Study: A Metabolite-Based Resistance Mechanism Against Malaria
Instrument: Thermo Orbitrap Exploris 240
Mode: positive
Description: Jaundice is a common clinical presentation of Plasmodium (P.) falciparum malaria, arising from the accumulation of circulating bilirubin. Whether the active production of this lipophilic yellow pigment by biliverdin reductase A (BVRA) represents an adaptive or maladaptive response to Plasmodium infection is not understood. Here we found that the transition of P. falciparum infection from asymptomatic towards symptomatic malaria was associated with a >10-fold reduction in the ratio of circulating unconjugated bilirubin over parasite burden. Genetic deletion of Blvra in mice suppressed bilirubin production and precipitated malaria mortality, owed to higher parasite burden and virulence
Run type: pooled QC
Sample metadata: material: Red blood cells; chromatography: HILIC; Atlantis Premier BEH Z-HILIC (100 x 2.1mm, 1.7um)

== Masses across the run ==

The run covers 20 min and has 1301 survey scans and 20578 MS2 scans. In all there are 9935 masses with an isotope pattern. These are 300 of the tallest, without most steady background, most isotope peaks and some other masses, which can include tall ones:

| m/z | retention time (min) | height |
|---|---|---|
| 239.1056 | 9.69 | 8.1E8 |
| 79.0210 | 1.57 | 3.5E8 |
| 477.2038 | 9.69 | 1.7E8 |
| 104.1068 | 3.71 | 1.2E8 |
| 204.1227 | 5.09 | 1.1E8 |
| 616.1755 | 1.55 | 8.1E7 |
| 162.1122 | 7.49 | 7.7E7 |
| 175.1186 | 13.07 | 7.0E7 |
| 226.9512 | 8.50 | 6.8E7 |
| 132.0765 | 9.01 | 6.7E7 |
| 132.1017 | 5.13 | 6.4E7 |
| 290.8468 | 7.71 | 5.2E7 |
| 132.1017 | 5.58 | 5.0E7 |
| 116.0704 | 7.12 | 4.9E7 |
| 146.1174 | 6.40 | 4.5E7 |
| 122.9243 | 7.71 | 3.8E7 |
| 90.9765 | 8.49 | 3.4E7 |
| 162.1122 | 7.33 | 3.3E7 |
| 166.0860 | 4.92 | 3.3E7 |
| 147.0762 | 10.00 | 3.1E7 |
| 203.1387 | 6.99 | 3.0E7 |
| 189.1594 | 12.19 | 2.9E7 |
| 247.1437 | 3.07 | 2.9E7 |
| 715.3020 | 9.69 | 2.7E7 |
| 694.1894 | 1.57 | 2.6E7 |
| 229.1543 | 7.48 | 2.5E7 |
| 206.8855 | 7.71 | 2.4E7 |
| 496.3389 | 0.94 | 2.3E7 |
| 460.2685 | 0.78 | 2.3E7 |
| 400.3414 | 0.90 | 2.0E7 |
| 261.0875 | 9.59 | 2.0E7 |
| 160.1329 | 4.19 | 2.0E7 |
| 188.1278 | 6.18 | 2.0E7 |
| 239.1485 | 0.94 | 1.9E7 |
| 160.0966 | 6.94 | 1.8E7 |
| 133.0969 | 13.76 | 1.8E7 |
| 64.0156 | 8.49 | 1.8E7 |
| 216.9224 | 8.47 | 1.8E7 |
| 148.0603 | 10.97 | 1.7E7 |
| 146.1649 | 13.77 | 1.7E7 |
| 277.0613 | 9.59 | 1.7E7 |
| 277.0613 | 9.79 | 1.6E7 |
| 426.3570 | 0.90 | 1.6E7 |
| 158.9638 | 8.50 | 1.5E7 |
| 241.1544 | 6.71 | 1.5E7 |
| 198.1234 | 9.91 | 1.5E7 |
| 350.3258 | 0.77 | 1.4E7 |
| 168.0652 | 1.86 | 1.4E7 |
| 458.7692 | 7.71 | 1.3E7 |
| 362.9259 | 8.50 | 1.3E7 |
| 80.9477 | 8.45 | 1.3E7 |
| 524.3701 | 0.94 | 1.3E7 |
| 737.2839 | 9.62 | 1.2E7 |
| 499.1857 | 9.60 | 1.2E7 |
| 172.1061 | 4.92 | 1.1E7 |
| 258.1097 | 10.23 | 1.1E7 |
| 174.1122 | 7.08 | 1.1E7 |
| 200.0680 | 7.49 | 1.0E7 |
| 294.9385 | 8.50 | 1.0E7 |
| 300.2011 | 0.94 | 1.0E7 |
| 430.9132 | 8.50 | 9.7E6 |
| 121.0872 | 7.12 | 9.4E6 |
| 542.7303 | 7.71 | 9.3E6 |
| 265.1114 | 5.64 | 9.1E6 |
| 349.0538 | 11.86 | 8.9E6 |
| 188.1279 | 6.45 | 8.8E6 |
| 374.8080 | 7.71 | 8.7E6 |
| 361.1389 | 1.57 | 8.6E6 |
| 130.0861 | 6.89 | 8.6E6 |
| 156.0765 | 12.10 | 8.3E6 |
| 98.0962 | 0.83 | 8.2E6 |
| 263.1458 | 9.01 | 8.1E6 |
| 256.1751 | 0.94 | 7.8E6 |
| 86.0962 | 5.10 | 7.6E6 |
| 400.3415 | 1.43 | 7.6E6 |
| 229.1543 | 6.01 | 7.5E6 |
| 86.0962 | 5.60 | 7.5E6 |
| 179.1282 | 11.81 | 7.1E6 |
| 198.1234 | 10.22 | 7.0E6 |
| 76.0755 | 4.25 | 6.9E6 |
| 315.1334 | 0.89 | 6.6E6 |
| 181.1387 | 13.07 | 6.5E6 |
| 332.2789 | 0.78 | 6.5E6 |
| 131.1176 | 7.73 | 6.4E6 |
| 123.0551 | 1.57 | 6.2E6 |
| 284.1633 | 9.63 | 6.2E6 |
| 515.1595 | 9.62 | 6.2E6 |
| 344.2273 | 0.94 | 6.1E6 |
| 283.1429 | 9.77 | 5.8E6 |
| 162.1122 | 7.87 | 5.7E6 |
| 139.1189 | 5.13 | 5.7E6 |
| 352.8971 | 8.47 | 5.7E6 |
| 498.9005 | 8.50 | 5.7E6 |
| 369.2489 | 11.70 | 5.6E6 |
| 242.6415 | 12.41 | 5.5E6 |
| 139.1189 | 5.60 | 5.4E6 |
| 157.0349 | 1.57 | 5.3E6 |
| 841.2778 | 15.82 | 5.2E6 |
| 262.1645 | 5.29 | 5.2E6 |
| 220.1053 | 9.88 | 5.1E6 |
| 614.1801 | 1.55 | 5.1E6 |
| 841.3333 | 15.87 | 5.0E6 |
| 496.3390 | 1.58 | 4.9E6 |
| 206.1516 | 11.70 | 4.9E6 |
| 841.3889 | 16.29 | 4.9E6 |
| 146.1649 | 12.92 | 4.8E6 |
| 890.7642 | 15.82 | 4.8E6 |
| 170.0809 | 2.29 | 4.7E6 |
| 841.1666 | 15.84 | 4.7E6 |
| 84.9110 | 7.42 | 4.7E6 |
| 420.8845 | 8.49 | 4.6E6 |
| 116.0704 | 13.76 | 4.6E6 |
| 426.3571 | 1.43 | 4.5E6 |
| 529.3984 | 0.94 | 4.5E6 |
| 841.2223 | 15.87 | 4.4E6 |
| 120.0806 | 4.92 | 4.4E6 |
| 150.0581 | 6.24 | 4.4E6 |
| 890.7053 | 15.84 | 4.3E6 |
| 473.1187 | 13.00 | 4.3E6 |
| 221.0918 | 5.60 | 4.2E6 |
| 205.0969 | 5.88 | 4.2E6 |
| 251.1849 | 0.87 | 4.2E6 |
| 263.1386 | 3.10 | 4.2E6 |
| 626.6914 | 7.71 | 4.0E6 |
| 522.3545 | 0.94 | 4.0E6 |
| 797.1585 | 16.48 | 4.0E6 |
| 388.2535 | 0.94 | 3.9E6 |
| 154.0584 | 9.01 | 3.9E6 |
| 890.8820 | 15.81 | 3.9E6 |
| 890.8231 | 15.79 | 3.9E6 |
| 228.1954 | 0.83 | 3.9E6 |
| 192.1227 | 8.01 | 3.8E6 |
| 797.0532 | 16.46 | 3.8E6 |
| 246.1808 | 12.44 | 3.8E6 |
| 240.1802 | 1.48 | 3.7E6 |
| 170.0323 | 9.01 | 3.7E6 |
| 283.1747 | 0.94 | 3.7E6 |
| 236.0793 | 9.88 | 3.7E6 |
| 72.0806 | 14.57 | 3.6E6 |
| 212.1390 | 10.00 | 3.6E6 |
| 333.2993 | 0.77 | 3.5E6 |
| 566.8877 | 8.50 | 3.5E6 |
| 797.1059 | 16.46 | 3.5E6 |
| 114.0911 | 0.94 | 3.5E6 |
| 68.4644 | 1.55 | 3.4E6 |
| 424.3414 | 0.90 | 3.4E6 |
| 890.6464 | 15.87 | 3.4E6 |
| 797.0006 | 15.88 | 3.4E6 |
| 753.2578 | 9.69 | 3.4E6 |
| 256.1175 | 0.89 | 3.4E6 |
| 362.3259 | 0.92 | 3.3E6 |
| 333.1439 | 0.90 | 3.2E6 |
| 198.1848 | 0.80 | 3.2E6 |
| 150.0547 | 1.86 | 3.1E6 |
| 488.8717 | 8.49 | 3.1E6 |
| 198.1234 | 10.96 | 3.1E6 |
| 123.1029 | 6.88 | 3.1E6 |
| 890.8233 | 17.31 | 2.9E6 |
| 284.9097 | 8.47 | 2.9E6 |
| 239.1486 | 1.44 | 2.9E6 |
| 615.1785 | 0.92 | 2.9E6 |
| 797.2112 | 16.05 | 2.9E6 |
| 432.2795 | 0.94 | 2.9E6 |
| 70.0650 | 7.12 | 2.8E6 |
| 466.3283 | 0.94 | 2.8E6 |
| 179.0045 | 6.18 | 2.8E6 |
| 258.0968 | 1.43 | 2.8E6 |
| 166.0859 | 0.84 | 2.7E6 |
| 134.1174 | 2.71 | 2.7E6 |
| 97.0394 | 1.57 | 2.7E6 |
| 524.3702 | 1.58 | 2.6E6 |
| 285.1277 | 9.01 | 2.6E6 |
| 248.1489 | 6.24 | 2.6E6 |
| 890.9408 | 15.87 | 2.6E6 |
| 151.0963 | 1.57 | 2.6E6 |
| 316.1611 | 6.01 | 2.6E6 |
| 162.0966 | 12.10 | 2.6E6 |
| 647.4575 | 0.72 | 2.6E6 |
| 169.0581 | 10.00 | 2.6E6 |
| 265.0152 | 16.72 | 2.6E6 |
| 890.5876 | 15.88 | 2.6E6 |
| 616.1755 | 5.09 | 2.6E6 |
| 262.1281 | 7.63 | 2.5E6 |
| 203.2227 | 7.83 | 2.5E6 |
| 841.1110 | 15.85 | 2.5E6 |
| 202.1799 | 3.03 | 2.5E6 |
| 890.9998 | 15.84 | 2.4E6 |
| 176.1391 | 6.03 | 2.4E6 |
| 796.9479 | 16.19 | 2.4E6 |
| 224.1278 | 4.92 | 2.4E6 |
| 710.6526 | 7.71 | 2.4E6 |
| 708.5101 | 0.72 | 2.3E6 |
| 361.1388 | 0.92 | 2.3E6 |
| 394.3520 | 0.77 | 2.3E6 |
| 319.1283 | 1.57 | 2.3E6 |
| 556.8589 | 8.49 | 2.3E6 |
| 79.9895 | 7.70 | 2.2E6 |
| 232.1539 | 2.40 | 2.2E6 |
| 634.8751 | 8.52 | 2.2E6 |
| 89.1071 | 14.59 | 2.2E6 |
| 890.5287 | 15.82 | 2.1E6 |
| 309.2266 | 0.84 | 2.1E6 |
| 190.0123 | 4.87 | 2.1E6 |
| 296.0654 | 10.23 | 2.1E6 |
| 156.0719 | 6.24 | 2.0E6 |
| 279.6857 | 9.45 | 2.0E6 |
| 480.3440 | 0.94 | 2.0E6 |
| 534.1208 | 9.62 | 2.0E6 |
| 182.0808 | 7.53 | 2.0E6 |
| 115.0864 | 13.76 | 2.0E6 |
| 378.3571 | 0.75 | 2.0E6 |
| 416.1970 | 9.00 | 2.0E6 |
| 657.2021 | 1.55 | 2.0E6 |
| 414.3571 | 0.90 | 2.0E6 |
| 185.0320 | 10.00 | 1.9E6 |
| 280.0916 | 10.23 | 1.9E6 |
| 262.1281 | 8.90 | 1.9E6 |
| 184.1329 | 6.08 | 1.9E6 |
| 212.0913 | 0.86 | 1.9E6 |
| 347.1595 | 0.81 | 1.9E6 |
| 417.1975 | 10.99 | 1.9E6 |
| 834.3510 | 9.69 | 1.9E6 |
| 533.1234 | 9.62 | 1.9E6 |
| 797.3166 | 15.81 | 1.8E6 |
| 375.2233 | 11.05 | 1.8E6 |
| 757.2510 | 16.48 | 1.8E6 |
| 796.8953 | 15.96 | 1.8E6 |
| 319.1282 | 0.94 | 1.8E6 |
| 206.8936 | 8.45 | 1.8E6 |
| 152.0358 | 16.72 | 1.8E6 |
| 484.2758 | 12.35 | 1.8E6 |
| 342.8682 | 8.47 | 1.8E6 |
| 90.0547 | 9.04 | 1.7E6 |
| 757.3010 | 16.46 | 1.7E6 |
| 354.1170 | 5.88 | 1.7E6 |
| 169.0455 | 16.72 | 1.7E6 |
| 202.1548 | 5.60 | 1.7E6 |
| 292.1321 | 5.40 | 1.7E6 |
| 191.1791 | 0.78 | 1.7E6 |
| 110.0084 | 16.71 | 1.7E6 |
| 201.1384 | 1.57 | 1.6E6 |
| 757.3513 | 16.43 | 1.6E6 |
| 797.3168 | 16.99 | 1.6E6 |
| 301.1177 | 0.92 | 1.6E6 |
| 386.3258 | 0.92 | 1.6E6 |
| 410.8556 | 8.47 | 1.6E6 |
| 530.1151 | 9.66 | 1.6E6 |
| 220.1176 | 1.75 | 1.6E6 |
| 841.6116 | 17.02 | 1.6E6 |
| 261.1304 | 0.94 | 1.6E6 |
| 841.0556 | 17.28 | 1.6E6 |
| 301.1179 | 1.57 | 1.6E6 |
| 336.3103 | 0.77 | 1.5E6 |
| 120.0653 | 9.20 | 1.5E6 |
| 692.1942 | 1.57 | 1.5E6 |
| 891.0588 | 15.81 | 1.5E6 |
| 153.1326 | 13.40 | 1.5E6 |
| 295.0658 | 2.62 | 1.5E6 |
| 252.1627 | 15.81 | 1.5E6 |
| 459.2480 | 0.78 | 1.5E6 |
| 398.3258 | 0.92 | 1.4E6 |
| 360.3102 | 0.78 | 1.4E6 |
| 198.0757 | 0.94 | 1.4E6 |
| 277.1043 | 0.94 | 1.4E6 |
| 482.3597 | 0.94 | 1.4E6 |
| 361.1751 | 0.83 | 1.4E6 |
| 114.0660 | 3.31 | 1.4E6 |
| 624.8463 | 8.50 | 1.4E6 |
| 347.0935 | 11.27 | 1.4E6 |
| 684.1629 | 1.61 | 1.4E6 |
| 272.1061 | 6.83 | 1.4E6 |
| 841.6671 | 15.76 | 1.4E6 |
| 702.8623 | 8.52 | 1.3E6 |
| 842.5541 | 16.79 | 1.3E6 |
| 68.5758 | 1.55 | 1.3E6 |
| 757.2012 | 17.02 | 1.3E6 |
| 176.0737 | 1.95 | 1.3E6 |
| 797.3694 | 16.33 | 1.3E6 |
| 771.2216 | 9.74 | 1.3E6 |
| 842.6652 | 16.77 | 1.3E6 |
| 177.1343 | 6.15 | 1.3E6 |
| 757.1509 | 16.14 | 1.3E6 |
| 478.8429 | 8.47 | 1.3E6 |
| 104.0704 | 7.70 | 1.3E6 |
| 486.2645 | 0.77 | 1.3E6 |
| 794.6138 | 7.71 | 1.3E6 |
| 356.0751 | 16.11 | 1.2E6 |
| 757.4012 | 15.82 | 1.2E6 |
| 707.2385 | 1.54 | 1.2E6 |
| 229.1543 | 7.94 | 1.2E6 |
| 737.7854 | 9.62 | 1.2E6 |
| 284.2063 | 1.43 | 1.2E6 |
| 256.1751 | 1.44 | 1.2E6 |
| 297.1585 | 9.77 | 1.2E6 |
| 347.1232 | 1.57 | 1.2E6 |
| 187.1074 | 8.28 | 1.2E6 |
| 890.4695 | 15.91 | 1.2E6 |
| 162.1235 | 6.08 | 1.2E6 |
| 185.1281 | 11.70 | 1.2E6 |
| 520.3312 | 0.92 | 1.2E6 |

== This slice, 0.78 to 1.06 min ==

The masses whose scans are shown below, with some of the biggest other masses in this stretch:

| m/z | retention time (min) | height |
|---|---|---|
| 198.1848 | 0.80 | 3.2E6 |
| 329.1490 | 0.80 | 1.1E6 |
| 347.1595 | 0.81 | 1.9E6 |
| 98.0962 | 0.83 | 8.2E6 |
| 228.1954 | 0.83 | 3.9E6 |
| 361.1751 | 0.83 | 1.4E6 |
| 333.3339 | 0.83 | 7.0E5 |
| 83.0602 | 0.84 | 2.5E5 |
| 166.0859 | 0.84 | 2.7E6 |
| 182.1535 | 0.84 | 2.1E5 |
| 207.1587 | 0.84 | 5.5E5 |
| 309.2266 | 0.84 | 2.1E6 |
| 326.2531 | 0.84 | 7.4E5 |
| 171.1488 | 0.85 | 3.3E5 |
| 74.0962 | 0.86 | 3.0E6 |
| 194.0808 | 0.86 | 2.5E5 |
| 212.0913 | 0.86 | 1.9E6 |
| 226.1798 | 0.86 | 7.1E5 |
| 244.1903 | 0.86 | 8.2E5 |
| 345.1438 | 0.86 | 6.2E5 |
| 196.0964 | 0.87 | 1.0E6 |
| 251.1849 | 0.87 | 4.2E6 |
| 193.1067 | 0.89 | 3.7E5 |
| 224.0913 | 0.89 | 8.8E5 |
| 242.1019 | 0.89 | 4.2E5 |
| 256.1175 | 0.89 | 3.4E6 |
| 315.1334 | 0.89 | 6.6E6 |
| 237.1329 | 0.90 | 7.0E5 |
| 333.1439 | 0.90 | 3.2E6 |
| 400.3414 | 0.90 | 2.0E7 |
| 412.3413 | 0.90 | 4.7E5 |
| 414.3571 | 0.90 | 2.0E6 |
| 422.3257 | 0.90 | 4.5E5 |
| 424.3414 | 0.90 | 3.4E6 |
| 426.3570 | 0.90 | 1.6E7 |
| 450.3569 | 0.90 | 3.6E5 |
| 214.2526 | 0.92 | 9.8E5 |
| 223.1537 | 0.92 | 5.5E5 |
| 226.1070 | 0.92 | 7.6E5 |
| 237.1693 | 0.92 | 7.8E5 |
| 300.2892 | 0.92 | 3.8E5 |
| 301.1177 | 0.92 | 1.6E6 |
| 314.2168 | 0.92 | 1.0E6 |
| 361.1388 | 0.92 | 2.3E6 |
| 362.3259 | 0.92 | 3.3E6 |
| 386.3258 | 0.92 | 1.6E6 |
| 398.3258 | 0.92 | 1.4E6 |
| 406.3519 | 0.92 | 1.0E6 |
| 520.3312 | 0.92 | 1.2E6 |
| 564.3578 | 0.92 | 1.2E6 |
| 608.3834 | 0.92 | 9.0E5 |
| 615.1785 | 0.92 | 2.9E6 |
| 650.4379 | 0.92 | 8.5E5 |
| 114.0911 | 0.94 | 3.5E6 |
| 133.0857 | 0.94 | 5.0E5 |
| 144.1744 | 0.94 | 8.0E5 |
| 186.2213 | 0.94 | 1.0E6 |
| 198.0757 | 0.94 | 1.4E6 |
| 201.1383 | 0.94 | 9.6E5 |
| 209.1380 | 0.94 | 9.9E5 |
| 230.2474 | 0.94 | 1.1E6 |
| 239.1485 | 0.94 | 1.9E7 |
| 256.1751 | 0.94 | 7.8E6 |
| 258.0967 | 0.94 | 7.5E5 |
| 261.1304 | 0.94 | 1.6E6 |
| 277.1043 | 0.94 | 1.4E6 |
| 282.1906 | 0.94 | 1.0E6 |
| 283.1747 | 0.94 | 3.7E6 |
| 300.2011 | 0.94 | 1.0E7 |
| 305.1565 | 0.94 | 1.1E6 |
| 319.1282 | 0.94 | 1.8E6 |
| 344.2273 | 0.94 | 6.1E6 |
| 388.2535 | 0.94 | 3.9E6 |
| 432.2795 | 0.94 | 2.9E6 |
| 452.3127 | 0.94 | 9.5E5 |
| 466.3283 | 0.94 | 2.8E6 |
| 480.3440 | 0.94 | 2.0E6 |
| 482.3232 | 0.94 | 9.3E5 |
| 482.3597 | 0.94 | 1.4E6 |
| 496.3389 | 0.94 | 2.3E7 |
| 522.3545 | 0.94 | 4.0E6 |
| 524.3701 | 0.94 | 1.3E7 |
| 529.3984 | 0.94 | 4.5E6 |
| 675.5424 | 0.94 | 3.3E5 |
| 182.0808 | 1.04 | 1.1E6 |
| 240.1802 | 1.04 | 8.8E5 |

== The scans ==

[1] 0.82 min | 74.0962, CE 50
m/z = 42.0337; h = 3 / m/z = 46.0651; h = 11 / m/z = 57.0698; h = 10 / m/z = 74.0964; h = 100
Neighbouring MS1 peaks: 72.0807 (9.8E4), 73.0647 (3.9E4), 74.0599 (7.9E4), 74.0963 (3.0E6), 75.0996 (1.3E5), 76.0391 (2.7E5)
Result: Ion formula C4H12N+; adduct and structure open. Confidence 1.00. Likely class: Organonitrogen compounds.
Assigned peaks: m/z 46.0651 C2H8N+ (loss of C2H4) | m/z 57.0698 C4H9+ (loss of NH3) | m/z 74.0964 C4H12N+ (precursor)

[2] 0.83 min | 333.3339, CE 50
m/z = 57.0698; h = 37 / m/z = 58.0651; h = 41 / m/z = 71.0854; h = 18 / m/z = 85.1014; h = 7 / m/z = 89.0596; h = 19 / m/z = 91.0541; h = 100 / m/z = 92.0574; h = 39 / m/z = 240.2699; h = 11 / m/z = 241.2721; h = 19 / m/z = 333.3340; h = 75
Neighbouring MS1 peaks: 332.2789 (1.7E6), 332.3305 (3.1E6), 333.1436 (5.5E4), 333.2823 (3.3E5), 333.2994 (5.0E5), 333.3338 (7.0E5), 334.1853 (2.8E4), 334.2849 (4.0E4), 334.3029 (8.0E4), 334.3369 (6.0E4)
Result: Ion formula C23H42N+; adduct and structure open. Confidence 0.97. Likely class: Benzene and substituted derivatives. The selected precursor is its M+1 isotope peak. The spectrum may be mixed.

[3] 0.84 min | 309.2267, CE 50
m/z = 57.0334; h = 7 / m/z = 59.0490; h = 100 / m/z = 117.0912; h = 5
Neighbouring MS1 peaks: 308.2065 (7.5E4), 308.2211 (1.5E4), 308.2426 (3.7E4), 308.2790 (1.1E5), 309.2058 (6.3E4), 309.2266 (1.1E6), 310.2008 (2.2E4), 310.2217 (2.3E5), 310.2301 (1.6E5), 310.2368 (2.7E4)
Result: C15H33O6+; most likely C15H32O6 as [M+H]+. No structure assigned. Confidence 1.00. Likely class: Organooxygen compounds.
Ranked candidates for C15H32O6 [M+H]+: PPG (5), CC(O)COC(C)COC(C)COC(C)COC(C)CO (0.28) | CC(O)COCC(C)OC(C)COCC(C)OC(C)CO (0.08) | CC(O)COC(C)COCC(C)OCC(C)OCC(C)O (0.04) | OCCCOCCCOCCCOCCCOCCCO (0.03) | not listed (0.57)
Assigned peaks: m/z 57.0334 C3H5O+ | m/z 59.0490 C3H7O+ | m/z 117.0912 C6H13O2+

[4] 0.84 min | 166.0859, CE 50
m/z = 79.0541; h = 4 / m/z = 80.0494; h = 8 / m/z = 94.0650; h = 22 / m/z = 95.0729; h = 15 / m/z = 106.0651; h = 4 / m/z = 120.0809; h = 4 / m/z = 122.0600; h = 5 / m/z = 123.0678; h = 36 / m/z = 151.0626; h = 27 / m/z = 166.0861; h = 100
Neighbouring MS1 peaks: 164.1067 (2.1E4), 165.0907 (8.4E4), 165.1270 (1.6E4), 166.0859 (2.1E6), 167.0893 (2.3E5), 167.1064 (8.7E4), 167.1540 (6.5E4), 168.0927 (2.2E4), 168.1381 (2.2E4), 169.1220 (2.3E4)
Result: Ion formula C9H12NO2+; adduct and structure open. Confidence 0.99.
Assigned peaks: m/z 79.0541 C6H7+ (loss of C3H5NO2) | m/z 80.0494 C5H6N+ (loss of C4H6O2) | m/z 94.0650 C6H8N+ (loss of C3H4O2) | m/z 106.0651 C7H8N+ (loss of C2H4O2) | m/z 120.0809 C8H10N+ (loss of CH2O2) | m/z 122.0600 C7H8NO+ (loss of C2H4O) | m/z 123.0678 C7H9NO+• | m/z 151.0626 C8H9NO2+• | m/z 166.0861 C9H12NO2+ (precursor)

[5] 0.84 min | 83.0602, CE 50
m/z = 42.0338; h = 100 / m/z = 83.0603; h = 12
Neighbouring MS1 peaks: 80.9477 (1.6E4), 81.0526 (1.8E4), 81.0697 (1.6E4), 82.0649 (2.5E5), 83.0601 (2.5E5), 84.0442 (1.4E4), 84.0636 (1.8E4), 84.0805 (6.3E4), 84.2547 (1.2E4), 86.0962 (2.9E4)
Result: Ion formula C4H7N2+; adduct and structure open. A better scan would help confirm this. Confidence 0.98.
Assigned peaks: m/z 42.0338 C2H4N+ (loss of C2H3N) | m/z 83.0603 C4H7N2+ (precursor)

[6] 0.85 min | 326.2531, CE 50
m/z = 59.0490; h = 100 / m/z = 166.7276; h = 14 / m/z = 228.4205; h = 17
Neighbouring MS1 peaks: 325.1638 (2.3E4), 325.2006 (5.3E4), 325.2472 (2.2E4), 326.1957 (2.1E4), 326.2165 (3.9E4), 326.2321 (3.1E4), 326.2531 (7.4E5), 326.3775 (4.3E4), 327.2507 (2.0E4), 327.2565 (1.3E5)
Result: Elutes with scan 3, and together they fit one molecule, C15H32O6, as [M+H]+ there and [M+NH4]+ here. [M+NH4]+ of C15H32O6, probably PPG (5), CC(O)COC(C)COC(C)COC(C)COC(C)CO. Confidence 0.73. Likely class: Organooxygen compounds. This ion alone may not settle the call.
Assigned peaks: m/z 59.0490 C3H7O+

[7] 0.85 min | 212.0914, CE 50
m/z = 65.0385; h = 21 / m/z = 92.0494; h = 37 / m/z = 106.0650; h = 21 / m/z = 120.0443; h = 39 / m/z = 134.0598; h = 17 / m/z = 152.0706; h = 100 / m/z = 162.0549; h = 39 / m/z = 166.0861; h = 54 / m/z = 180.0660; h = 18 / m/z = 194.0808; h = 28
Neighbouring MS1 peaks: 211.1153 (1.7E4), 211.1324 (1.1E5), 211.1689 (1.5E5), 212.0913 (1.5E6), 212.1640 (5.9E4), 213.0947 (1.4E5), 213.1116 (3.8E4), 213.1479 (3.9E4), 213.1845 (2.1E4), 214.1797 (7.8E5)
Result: Ion formula C10H14NO4+; adduct and structure open. Confidence 1.00.
Assigned peaks: m/z 65.0385 C5H5+ | m/z 92.0494 C6H6N+ | m/z 106.0650 C7H8N+ | m/z 120.0443 C7H6NO+ (loss of C3H8O3) | m/z 134.0598 C8H8NO+ (loss of C2H6O3) | m/z 152.0706 C8H10NO2+ (loss of C2H4O2) | m/z 162.0549 C9H8NO2+ | m/z 166.0861 C9H12NO2+ (loss of CH2O2) | m/z 180.0660 C9H10NO3+ (loss of CH4O) | m/z 194.0808 C10H12NO3+ (loss of H2O)

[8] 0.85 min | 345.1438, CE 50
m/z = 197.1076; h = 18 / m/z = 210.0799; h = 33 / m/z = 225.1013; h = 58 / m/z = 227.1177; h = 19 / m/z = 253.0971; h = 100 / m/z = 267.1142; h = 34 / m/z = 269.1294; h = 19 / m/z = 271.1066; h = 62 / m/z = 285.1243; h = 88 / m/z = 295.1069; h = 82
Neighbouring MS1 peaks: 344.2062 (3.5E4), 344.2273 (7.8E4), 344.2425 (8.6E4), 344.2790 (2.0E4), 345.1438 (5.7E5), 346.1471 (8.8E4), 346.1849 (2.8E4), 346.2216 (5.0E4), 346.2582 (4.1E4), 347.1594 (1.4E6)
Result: C18H21N2O5+; most likely C18H20N2O5 as [M+H]+. No structure assigned. Confidence 0.98.
Assigned peaks: m/z 197.1076 C13H13N2+ | m/z 225.1013 C14H13N2O+ | m/z 227.1177 C14H15N2O+ | m/z 253.0971 C15H13N2O2+ (loss of C3H8O3) | m/z 271.1066 C15H15N2O3+ (loss of C3H6O2) | m/z 295.1069 C17H15N2O3+

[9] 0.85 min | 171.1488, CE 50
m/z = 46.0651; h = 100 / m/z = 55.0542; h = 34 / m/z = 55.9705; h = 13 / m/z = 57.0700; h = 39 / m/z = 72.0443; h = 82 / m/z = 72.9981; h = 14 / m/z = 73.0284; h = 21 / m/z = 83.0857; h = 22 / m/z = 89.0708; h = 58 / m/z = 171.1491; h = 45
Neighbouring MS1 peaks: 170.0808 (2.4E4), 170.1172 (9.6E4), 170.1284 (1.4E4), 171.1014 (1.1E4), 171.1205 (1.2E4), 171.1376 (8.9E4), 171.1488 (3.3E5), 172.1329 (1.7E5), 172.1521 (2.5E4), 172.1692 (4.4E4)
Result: 3-Cyclohexyl-1,1-dimethylurea, CN(C)C(=O)NC1CCCCC1; C9H18N2O, [M+H]+. No standard was run. Confidence 0.90. Likely class: Organic carbonic acids and derivatives.
Ranked candidates for C9H18N2O [M+H]+: 3-Cyclohexyl-1,1-dimethylurea, CN(C)C(=O)NC1CCCCC1 (0.90) | not listed (0.10)
Assigned peaks: m/z 46.0651 C2H8N+ | m/z 55.0542 C4H7+ | m/z 57.0700 C4H9+ | m/z 72.0443 C3H6NO+ (loss of C6H13N) | m/z 83.0857 C6H11+ (loss of C3H8N2O) | m/z 89.0708 C3H9N2O+ (loss of C6H10) | m/z 171.1491 C9H19N2O+ (precursor)

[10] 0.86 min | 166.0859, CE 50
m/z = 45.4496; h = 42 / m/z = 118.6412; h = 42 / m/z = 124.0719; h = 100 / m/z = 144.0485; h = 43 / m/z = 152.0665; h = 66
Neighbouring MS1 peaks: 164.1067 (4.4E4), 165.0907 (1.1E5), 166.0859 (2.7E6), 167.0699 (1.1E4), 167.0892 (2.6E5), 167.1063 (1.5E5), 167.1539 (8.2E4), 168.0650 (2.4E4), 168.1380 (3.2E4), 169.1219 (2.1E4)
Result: Comes out with scan 7, whose fragments include this mass, so it may be a piece broken off in the ion source. Going by this scan only: Ion formula C9H12NO2+; adduct and structure open. Much of the strong signal is not assigned to this ion.

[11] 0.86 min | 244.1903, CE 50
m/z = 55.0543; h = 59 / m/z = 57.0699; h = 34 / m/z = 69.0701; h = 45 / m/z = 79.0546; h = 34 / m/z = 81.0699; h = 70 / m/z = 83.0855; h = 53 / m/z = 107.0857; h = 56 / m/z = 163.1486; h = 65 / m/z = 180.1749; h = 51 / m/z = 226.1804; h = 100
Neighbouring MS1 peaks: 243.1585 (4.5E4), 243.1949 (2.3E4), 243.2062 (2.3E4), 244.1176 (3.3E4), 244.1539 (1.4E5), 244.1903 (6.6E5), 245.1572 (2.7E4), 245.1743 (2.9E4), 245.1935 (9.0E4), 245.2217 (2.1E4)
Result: C13H26NO3+; most likely C13H25NO3 as [M+H]+. No structure assigned. Confidence 0.83.
Ranked candidates for C13H25NO3 [M+H]+: CN(C)C(=O)CCCCCCCCCC(=O)O (in silico) (0.09) | N-Undecanoylglycine, CCCCCCCCCCC(=O)NCC(=O)O (0.04) | 12-formamidododecanoic acid, O=CNCCCCCCCCCCCC(=O)O (0.04) | 12-(methylamino)-12-oxododecanoic acid, CNC(=O)CCCCCCCCCCC(=O)O (0.03) | not listed (0.80)
Assigned peaks: m/z 55.0543 C4H7+ | m/z 57.0699 C4H9+ | m/z 69.0701 C5H9+ | m/z 79.0546 C6H7+ | m/z 81.0699 C6H9+ | m/z 83.0855 C6H11+ | m/z 107.0857 C8H11+ | m/z 163.1486 C12H19+ | m/z 180.1749 C12H22N+ (loss of CH2O2 + H2O) | m/z 226.1804 C13H24NO2+ (loss of H2O)

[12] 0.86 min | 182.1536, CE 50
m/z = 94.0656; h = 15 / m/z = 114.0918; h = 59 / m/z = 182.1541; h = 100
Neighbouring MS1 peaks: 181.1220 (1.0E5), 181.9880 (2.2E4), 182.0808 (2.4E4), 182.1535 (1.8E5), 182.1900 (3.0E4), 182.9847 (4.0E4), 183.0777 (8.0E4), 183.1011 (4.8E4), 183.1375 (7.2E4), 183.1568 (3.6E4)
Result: C11H20NO+; most likely C11H19NO as [M+H]+. No structure assigned. A better scan would help confirm this. Confidence 0.79.
Assigned peaks: m/z 94.0656 C6H8N+ (loss of C5H12O) | m/z 114.0918 C6H12NO+ (loss of C5H8) | m/z 182.1541 C11H20NO+ (precursor)

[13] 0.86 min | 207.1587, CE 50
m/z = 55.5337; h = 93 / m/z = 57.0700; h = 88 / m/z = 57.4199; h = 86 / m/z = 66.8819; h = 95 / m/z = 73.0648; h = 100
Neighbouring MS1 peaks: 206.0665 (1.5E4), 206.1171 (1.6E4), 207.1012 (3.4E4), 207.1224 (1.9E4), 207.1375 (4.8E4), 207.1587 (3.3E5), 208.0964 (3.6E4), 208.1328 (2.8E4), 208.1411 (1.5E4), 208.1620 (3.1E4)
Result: Ion formula C10H23O4+; adduct and structure open. Much of the strong signal is not assigned to this ion.

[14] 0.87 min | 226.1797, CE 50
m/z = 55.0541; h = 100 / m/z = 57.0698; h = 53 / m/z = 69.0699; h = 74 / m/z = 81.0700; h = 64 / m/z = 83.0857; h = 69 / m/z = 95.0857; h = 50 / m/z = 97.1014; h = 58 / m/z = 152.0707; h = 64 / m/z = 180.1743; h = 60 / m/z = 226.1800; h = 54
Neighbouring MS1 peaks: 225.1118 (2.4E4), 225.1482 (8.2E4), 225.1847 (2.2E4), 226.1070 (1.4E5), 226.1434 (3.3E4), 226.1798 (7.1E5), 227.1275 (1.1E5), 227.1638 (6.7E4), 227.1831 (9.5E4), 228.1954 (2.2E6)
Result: Comes out with scan 11, and together they fit one molecule, C13H25NO3, as [M+H]+ there and [M+H-H2O]+ here. So this ion is probably C13H24NO2+.
Assigned peaks: m/z 55.0541 C4H7+ | m/z 57.0698 C4H9+ | m/z 69.0699 C5H9+ | m/z 81.0700 C6H9+ | m/z 83.0857 C6H11+ | m/z 95.0857 C7H11+ | m/z 97.1014 C7H13+ | m/z 180.1743 C12H22N+ (loss of CH2O2) | m/z 226.1800 C13H24NO2+ (precursor)

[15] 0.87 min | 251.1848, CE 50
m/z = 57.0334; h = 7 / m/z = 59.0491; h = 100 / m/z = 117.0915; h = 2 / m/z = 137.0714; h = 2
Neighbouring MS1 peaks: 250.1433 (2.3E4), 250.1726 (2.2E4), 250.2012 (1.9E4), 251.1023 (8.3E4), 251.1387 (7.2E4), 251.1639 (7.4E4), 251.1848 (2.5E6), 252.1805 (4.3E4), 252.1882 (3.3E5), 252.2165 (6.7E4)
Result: [M+H]+ of C12H26O5; best candidate, uncertain: Tetrapropylene glycol, CC(O)COC(C)COC(C)COC(C)CO. Confidence 0.52. Likely class: Organooxygen compounds.
Ranked candidates for C12H26O5 [M+H]+: Tetrapropylene glycol, CC(O)COC(C)COC(C)COC(C)CO (0.52) | CC(O)COCC(C)OC(C)COCC(C)O (0.07) | 1-[2-[2-(2-hydroxypropoxy)propoxy]propoxy]propan-2-ol, CC(O)COCC(C)OCC(C)OCC(C)O (0.06) | 3-[3-[3-(3-hydroxypropoxy)propoxy]propoxy]propan-1-ol, OCCCOCCCOCCCOCCCO (0.04) | not listed (0.31)
Assigned peaks: m/z 57.0334 C3H5O+ | m/z 59.0491 C3H7O+

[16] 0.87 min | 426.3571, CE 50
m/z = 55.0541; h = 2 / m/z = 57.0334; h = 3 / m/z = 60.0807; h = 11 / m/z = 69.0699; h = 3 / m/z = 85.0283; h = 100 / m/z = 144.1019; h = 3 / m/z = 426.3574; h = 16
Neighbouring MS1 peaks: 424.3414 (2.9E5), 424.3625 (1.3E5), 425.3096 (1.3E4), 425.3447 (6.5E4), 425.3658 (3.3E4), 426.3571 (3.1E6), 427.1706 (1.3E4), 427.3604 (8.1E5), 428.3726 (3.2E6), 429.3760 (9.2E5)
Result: Ion formula C25H48NO4+; adduct and structure open. Confidence 1.00. Likely class: Fatty Acyls.
Assigned peaks: m/z 60.0807 C3H10N+ | m/z 85.0283 C4H5O2+ | m/z 426.3574 C25H48NO4+ (precursor)

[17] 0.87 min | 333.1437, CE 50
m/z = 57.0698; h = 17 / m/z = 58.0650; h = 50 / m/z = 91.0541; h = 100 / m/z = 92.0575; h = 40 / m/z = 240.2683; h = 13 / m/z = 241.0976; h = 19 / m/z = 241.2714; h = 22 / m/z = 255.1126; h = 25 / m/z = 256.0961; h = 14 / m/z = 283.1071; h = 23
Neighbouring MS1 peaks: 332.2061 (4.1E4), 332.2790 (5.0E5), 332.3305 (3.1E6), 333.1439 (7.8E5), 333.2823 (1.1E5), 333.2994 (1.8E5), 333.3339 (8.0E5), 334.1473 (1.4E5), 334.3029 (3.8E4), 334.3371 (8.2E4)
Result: Ion formula C17H21N2O5+; adduct and structure open. This ion alone may not settle the call. Confidence 0.95.
Assigned peaks: m/z 57.0698 C4H9+ | m/z 58.0650 C3H8N+ | m/z 91.0541 C7H7+ | m/z 241.0976 C14H13N2O2+ (loss of C3H8O3) | m/z 255.1126 C15H15N2O2+ (loss of C2H6O3) | m/z 256.0961 C15H14NO3+ (loss of C2H7NO2) | m/z 283.1071 C16H15N2O3+

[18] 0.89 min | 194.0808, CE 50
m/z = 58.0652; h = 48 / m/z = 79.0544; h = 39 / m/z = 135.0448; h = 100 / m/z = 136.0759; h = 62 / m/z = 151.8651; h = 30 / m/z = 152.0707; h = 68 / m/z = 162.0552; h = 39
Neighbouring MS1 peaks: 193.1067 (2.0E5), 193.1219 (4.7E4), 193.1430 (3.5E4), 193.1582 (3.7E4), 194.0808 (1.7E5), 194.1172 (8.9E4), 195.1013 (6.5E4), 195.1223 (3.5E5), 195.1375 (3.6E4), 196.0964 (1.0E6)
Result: Elutes with scan 7, which has this ion among its fragments, so it may be a piece formed before the scan. From this scan alone: Ion formula C10H12NO3+; adduct and structure open. Confidence 0.92.
Ranked candidates for C10H11NO3 [M+H]+: N-acetyl-alpha-phenylglycine, CC(=O)NC(C(=O)O)c1ccccc1 (0.20) | N-acetyldopamine quinone methide, CC(=O)NCC=C1C=CC(=O)C(O)=C1 (0.04) | N-[(E)-2-(2,5-dihydroxyphenyl)ethenyl]acetamide, CC(=O)NC=Cc1cc(O)ccc1O (0.03) | not listed (0.73)
Assigned peaks: m/z 58.0652 C3H8N+ | m/z 79.0544 C6H7+ | m/z 135.0448 C8H7O2+ (loss of C2H5NO) | m/z 136.0759 C8H10NO+ (loss of C2H2O2) | m/z 152.0707 C8H10NO2+ (loss of C2H2O) | m/z 162.0552 C9H8NO2+ (loss of CH4O)

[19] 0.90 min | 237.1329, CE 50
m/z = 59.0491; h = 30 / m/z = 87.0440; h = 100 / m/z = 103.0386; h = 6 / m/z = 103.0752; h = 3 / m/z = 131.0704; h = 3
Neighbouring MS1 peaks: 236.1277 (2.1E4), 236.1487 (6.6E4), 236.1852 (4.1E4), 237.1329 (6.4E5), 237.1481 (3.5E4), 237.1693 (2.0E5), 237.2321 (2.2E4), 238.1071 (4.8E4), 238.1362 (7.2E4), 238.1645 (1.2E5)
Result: C10H21O6+; most likely C10H20O6 as [M+H]+. No structure assigned. Confidence 0.99.
Assigned peaks: m/z 59.0491 C3H7O+ | m/z 87.0440 C4H7O2+ | m/z 103.0386 C4H7O3+

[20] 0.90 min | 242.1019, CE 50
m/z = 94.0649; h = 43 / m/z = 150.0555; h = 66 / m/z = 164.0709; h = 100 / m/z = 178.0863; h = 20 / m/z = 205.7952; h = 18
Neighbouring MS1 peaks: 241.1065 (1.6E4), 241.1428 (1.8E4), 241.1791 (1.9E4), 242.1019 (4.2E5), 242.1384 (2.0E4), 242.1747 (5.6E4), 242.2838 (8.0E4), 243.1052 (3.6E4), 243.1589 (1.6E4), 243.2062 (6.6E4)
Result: Ion formula C11H16NO5+; adduct and structure open. Confidence 0.98.
Assigned peaks: m/z 94.0649 C6H8N+ | m/z 150.0555 C8H8NO2+ (loss of C3H8O3) | m/z 164.0709 C9H10NO2+ (loss of C2H6O3) | m/z 178.0863 C10H12NO2+ (loss of CH2O2 + H2O)

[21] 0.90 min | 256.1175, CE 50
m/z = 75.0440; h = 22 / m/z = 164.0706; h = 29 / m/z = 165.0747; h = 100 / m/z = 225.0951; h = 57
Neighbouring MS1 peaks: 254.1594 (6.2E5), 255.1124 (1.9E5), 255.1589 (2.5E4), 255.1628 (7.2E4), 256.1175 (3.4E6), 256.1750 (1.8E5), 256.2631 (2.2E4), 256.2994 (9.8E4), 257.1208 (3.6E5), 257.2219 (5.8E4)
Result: Ion formula C12H18NO5+; adduct and structure open. A better scan would help confirm this. Confidence 0.93.
Ranked candidates for C12H17NO5 [M+H]+: COC(=O)C1C(=O)C(C(=O)OC)C2CCC1N2C (0.22) | COC(=O)C(=CC=CN1CCOCC1)C(=O)OC (0.09) | not listed (0.69)
Assigned peaks: m/z 75.0440 C3H7O2+ | m/z 164.0706 C9H10NO2+ (loss of C3H8O3) | m/z 165.0747 C6H13O5+ (loss of C6H5N)

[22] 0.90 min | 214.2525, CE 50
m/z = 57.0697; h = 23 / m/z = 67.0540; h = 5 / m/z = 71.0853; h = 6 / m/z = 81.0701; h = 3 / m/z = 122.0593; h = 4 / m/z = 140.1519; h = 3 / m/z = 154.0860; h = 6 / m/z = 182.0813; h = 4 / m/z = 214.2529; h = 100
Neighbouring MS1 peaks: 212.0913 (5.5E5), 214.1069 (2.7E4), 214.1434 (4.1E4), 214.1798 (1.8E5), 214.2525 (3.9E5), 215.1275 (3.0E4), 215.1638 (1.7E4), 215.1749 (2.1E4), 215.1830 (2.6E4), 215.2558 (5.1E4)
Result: Ion formula C14H32N+; adduct and structure open. Confidence 1.00. Likely class: Organonitrogen compounds.
Assigned peaks: m/z 57.0697 C4H9+ | m/z 71.0853 C5H11+ | m/z 214.2529 C14H32N+ (precursor)

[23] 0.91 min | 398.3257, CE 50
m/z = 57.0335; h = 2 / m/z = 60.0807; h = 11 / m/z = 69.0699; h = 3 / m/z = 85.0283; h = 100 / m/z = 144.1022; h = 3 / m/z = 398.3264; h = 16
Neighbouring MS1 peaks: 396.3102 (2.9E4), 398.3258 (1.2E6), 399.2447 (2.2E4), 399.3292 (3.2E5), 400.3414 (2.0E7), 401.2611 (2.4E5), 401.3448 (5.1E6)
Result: Ion formula C23H44NO4+; adduct and structure open. Confidence 1.00. Likely class: Fatty Acyls.
Assigned peaks: m/z 60.0807 C3H10N+ | m/z 85.0283 C4H5O2+ | m/z 398.3264 C23H44NO4+ (precursor)

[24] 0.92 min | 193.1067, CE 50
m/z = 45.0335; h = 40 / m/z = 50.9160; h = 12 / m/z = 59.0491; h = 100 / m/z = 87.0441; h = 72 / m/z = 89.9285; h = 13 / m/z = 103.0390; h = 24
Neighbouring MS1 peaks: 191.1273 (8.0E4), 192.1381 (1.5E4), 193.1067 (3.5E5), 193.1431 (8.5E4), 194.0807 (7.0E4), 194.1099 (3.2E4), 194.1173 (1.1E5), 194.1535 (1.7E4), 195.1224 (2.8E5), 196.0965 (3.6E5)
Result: C8H17O5+; most likely C8H16O5 as [M+H]+. No structure assigned. Confidence 0.96.
Assigned peaks: m/z 45.0335 C2H5O+ | m/z 59.0491 C3H7O+ | m/z 87.0441 C4H7O2+ | m/z 103.0390 C4H7O3+ (loss of C4H10O2)

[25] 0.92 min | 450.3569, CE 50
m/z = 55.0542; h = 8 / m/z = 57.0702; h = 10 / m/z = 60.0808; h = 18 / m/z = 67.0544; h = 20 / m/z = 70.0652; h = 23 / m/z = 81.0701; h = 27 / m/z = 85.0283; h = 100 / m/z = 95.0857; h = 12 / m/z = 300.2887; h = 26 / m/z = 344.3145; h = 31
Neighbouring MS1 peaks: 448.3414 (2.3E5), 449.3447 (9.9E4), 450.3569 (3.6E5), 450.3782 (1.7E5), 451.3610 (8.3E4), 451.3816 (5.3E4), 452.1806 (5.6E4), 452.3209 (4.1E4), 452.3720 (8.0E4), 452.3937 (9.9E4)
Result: Ion formula C27H48NO4+; adduct and structure open. Confidence 1.00. Likely class: Fatty Acyls.
Assigned peaks: m/z 55.0542 C4H7+ | m/z 57.0702 C4H9+ | m/z 60.0808 C3H10N+ | m/z 67.0544 C5H7+ | m/z 70.0652 C4H8N+ | m/z 81.0701 C6H9+ | m/z 85.0283 C4H5O2+ | m/z 95.0857 C7H11+ | m/z 300.2887 C18H38NO2+

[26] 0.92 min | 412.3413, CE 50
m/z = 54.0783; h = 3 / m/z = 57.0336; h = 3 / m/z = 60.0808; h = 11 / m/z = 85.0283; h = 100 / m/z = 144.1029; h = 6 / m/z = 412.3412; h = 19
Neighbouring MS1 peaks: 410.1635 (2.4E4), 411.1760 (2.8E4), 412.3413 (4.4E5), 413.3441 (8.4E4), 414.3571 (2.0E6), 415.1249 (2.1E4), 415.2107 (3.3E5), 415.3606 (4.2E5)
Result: Ion formula C24H46NO4+; adduct and structure open. Confidence 1.00. Likely class: Fatty Acyls.
Assigned peaks: m/z 60.0808 C3H10N+ | m/z 85.0283 C4H5O2+ | m/z 412.3412 C24H46NO4+ (precursor)

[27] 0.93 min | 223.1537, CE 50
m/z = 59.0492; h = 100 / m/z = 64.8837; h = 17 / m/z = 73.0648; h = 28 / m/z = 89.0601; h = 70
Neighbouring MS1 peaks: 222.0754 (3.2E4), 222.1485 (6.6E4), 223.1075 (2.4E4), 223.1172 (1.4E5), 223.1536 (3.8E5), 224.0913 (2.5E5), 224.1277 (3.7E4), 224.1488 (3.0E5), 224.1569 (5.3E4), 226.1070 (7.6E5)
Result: C10H23O5+; most likely C10H22O5 as [M+H]+. No structure assigned. Confidence 0.90.
Assigned peaks: m/z 59.0492 C3H7O+ | m/z 73.0648 C4H9O+ | m/z 89.0601 C4H9O2+

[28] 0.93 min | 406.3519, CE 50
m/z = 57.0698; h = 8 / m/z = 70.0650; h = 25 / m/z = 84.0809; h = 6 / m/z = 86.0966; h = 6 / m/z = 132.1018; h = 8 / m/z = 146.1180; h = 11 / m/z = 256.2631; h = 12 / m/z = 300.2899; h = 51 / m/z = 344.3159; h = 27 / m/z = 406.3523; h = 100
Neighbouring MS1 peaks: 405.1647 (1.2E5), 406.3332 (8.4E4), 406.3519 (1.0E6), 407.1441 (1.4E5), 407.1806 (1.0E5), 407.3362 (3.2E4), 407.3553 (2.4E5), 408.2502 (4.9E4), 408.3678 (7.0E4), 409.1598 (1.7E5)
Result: Ion formula C22H48NO5+; adduct and structure open. Confidence 0.98. Likely class: Organonitrogen compounds.
Assigned peaks: m/z 57.0698 C4H9+ | m/z 70.0650 C4H8N+ | m/z 84.0809 C5H10N+ | m/z 86.0966 C5H12N+ | m/z 132.1018 C6H14NO2+ | m/z 146.1180 C7H16NO2+ | m/z 256.2631 C16H34NO+ | m/z 300.2899 C18H38NO2+ | m/z 344.3159 C20H42NO3+ (loss of C2H6O2) | m/z 406.3523 C22H48NO5+ (precursor)

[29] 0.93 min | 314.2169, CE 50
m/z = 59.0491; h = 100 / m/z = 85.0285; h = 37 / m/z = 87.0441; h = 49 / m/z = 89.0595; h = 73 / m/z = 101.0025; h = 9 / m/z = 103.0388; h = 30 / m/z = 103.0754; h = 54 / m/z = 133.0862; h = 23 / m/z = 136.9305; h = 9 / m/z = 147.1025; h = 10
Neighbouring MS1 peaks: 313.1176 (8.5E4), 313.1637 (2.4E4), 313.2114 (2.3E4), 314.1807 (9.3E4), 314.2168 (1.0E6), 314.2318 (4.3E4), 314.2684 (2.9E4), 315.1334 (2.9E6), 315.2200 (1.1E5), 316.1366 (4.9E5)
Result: C13H32NO7+; most likely C13H28O7 as [M+NH4]+. No structure assigned. Confidence 0.99. Likely class: Organooxygen compounds.
Ranked candidates for C13H28O7 [M+NH4]+: hexaethylene glycol monomethyl ether, COCCOCCOCCOCCOCCOCCO (0.43) | COCCOCCOCCOCCOCC(OC)OC (in silico) (0.05) | not listed (0.52)
Assigned peaks: m/z 59.0491 C3H7O+ | m/z 85.0285 C4H5O2+ | m/z 87.0441 C4H7O2+ | m/z 89.0595 C4H9O2+ | m/z 103.0388 C4H7O3+ | m/z 103.0754 C5H11O2+ | m/z 133.0862 C6H13O3+

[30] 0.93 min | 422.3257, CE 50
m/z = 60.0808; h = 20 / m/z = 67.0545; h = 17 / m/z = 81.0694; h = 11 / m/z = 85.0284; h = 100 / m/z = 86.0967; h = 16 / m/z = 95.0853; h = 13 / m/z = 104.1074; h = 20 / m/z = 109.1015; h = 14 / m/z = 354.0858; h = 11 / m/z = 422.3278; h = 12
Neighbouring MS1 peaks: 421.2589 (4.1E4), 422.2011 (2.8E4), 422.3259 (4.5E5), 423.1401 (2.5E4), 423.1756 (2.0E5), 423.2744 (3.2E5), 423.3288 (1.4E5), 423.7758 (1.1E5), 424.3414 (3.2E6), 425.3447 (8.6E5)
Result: Ion formula C25H44NO4+; adduct and structure open. Confidence 1.00. Likely class: Fatty Acyls.
Assigned peaks: m/z 60.0808 C3H10N+ | m/z 67.0545 C5H7+ | m/z 81.0694 C6H9+ | m/z 85.0284 C4H5O2+ | m/z 86.0967 C5H12N+ | m/z 95.0853 C7H11+ | m/z 104.1074 C5H14NO+ | m/z 109.1015 C8H13+ | m/z 422.3278 C25H44NO4+ (precursor)

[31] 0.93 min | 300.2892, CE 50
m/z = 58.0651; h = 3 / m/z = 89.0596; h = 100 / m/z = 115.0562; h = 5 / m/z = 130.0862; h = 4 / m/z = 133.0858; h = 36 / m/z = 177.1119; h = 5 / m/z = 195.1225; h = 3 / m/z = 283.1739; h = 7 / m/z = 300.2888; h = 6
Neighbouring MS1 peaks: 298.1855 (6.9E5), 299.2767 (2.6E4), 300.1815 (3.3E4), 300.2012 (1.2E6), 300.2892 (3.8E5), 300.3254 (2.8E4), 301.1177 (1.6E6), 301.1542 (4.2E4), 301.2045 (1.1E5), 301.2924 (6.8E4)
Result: Elutes with scan 28, which has this ion among its fragments, so it may be a piece broken off in the ion source. Going by this scan only: Ion formula C18H38NO2+; adduct and structure open. Confidence 1.00.

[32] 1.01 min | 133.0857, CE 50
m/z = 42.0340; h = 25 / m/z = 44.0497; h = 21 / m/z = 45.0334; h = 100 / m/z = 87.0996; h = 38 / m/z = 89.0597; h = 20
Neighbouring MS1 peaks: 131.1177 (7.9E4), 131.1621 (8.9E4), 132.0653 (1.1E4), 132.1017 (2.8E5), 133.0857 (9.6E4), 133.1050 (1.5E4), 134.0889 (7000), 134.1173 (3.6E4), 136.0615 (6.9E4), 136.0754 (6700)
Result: Comes out with scan 29, which has this ion among its fragments, so it may be a piece broken off in the ion source. Going by this scan only: Ion formula C6H13O3+; adduct and structure open. Possibly formed in the source. Confidence 1.00.
Assigned peaks: m/z 45.0334 C2H5O+ (loss of C4H8O2) | m/z 89.0597 C4H9O2+ (loss of C2H4O)

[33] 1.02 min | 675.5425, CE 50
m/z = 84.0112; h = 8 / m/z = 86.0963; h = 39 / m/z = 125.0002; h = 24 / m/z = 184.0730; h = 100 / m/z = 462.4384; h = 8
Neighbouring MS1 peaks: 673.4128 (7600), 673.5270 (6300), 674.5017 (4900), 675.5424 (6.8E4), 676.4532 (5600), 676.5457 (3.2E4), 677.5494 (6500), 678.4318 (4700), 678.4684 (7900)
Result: Fragments are those of a sphingomyelin. Mass fits SM 32:1;O2, C37H75N2O6P, as [M+H]+.
Assigned peaks: m/z 86.0963 C5H12N+ | m/z 125.0002 C2H6O4P+ | m/z 184.0730 C5H15NO4P+

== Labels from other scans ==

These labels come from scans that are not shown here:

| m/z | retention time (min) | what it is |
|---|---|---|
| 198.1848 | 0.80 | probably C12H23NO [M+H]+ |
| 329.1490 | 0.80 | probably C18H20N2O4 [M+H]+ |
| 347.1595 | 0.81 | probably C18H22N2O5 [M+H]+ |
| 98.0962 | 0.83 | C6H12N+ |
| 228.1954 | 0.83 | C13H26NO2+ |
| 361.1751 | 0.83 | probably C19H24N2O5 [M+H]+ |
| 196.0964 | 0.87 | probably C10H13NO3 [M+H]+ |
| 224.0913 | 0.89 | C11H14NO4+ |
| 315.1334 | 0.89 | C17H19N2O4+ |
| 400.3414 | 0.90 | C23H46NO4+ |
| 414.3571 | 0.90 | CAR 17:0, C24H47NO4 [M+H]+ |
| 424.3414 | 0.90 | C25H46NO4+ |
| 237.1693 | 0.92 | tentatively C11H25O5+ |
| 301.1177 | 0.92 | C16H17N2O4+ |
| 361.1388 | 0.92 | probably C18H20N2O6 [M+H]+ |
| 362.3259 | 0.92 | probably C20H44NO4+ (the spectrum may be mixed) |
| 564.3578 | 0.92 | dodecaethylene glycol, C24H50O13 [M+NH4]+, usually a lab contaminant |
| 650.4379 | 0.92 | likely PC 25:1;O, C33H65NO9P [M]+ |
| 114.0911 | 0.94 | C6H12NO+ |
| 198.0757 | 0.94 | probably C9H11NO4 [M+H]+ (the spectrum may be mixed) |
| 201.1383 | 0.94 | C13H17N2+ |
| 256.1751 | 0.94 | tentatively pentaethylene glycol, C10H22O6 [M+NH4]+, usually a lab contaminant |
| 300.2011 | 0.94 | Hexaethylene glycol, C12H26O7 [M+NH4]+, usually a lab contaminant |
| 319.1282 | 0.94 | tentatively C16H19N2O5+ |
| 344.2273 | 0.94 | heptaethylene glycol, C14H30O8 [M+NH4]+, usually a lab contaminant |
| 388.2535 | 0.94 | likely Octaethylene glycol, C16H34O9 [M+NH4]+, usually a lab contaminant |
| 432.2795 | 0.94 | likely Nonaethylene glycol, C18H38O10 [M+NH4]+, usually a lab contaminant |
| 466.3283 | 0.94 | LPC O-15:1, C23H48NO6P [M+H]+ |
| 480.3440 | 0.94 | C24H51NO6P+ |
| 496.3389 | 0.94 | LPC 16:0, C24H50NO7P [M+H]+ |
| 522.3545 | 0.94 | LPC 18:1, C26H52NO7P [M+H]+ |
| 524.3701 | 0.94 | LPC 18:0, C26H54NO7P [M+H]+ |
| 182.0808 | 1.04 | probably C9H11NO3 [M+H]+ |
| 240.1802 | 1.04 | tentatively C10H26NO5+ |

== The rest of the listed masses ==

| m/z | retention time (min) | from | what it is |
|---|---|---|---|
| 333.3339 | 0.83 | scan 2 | perhaps an isotope peak of C23H42N+ |
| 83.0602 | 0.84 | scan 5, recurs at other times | probably C4H7N2+ (perhaps background, or a peak's tail) |
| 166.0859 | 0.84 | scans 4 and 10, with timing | C9H12NO2+, probably an in-source fragment of the molecule that gives 212.0913 (C10H14NO4+) |
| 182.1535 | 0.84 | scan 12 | probably C11H19NO [M+H]+ |
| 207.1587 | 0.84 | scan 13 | probably C10H23O4+ (the spectrum may be mixed) |
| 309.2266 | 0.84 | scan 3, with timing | probably [M+H]+ of the molecule that gives 326.2531 (likely PPG (5)), usually a lab contaminant |
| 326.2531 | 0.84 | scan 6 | likely PPG (5), C15H32O6 [M+NH4]+, usually a lab contaminant |
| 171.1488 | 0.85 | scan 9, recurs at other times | 3-Cyclohexyl-1,1-dimethylurea, C9H18N2O [M+H]+ (perhaps background, or a peak's tail) |
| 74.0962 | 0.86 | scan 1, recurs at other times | C4H12N+ (perhaps background, or a peak's tail) |
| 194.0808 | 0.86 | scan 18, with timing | C10H12NO3+, probably an in-source fragment of the molecule that gives 212.0913 (C10H14NO4+) |
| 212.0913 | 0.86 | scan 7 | C10H14NO4+ |
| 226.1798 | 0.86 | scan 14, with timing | probably [M+H-H2O]+ of the molecule that gives 244.1903 (C13H25NO3) |
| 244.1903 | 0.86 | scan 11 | probably C13H25NO3 [M+H]+ |
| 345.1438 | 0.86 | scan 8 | probably C18H20N2O5 [M+H]+ |
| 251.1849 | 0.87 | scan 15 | tentatively Tetrapropylene glycol, C12H26O5 [M+H]+, usually a lab contaminant |
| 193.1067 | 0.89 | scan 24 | probably C8H16O5 [M+H]+ |
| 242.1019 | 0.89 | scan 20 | C11H16NO5+ |
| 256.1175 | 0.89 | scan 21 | probably C12H18NO5+ |
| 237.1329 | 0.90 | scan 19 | probably C10H20O6 [M+H]+ |
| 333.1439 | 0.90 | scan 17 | probably C17H21N2O5+ |
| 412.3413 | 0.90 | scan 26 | C24H46NO4+ |
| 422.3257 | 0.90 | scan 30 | C25H44NO4+ |
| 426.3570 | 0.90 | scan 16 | C25H48NO4+ |
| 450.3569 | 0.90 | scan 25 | C27H48NO4+ |
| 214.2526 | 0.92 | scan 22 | C14H32N+ |
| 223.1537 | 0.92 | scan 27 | probably C10H22O5 [M+H]+ |
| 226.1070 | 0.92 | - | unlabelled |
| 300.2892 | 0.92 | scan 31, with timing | C18H38NO2+, probably an in-source fragment of the molecule that gives 406.3519 (C22H48NO5+) |
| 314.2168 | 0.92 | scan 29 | probably C13H28O7 [M+NH4]+, in a PEG-type series, so probably a contaminant |
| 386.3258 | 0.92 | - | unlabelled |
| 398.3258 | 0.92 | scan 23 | C23H44NO4+ |
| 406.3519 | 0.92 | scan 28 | C22H48NO5+ |
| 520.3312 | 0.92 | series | likely an ethoxylated polymer, in a series with steps of C2H4O |
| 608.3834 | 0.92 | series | likely an ethoxylated polymer, in a series with steps of C2H4O |
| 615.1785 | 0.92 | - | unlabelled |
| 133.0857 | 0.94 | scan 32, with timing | C6H13O3+, probably an in-source fragment of the molecule that gives 314.2168 (C13H28O7), in a PEG-type series, so probably a contaminant |
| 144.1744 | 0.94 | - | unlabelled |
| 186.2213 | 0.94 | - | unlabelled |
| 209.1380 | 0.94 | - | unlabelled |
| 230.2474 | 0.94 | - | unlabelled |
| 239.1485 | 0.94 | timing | probably [M+H]+ of the molecule that gives 256.1751 (tentatively pentaethylene glycol), usually a lab contaminant |
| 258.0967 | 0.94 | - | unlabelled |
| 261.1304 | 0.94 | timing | probably [M+Na]+ of the molecule that gives 256.1751 (tentatively pentaethylene glycol), usually a lab contaminant |
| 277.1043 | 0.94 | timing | probably [M+K]+ of the molecule that gives 256.1751 (tentatively pentaethylene glycol), usually a lab contaminant |
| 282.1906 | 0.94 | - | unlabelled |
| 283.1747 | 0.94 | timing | probably [M+H]+ of the molecule that gives 300.2011 (Hexaethylene glycol), usually a lab contaminant |
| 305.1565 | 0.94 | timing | probably [M+Na]+ of the molecule that gives 300.2011 (Hexaethylene glycol), usually a lab contaminant |
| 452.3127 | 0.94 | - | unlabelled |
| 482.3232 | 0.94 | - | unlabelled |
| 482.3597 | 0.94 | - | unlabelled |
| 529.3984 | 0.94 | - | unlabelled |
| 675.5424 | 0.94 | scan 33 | SM 32:1;O2, C37H75N2O6P [M+H]+ |

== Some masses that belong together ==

- At 0.84 min, 2 masses probably come from one molecule, likely PPG (5) (C15H32O6), usually a lab contaminant: 326.2531 [M+NH4]+ and 309.2266 [M+H]+.
- At 0.86 min, 2 masses probably come from one molecule, C13H25NO3: 244.1903 [M+H]+ and 226.1798 [M+H-H2O]+.
- At 0.92 min, 2 masses probably come from one molecule, C13H28O7, in a PEG-type series, so probably a contaminant: 314.2168 [M+NH4]+ and 133.0857 fragment.
- At 0.94 min, 3 masses probably come from one molecule, Hexaethylene glycol (C12H26O7), usually a lab contaminant: 300.2011 [M+NH4]+, 283.1747 [M+H]+ and 305.1565 [M+Na]+.
- At 0.94 min, 4 masses probably come from one molecule, tentatively pentaethylene glycol (C10H22O6), usually a lab contaminant: 256.1751 [M+NH4]+, 239.1485 [M+H]+, 261.1304 [M+Na]+ and 277.1043 [M+K]+.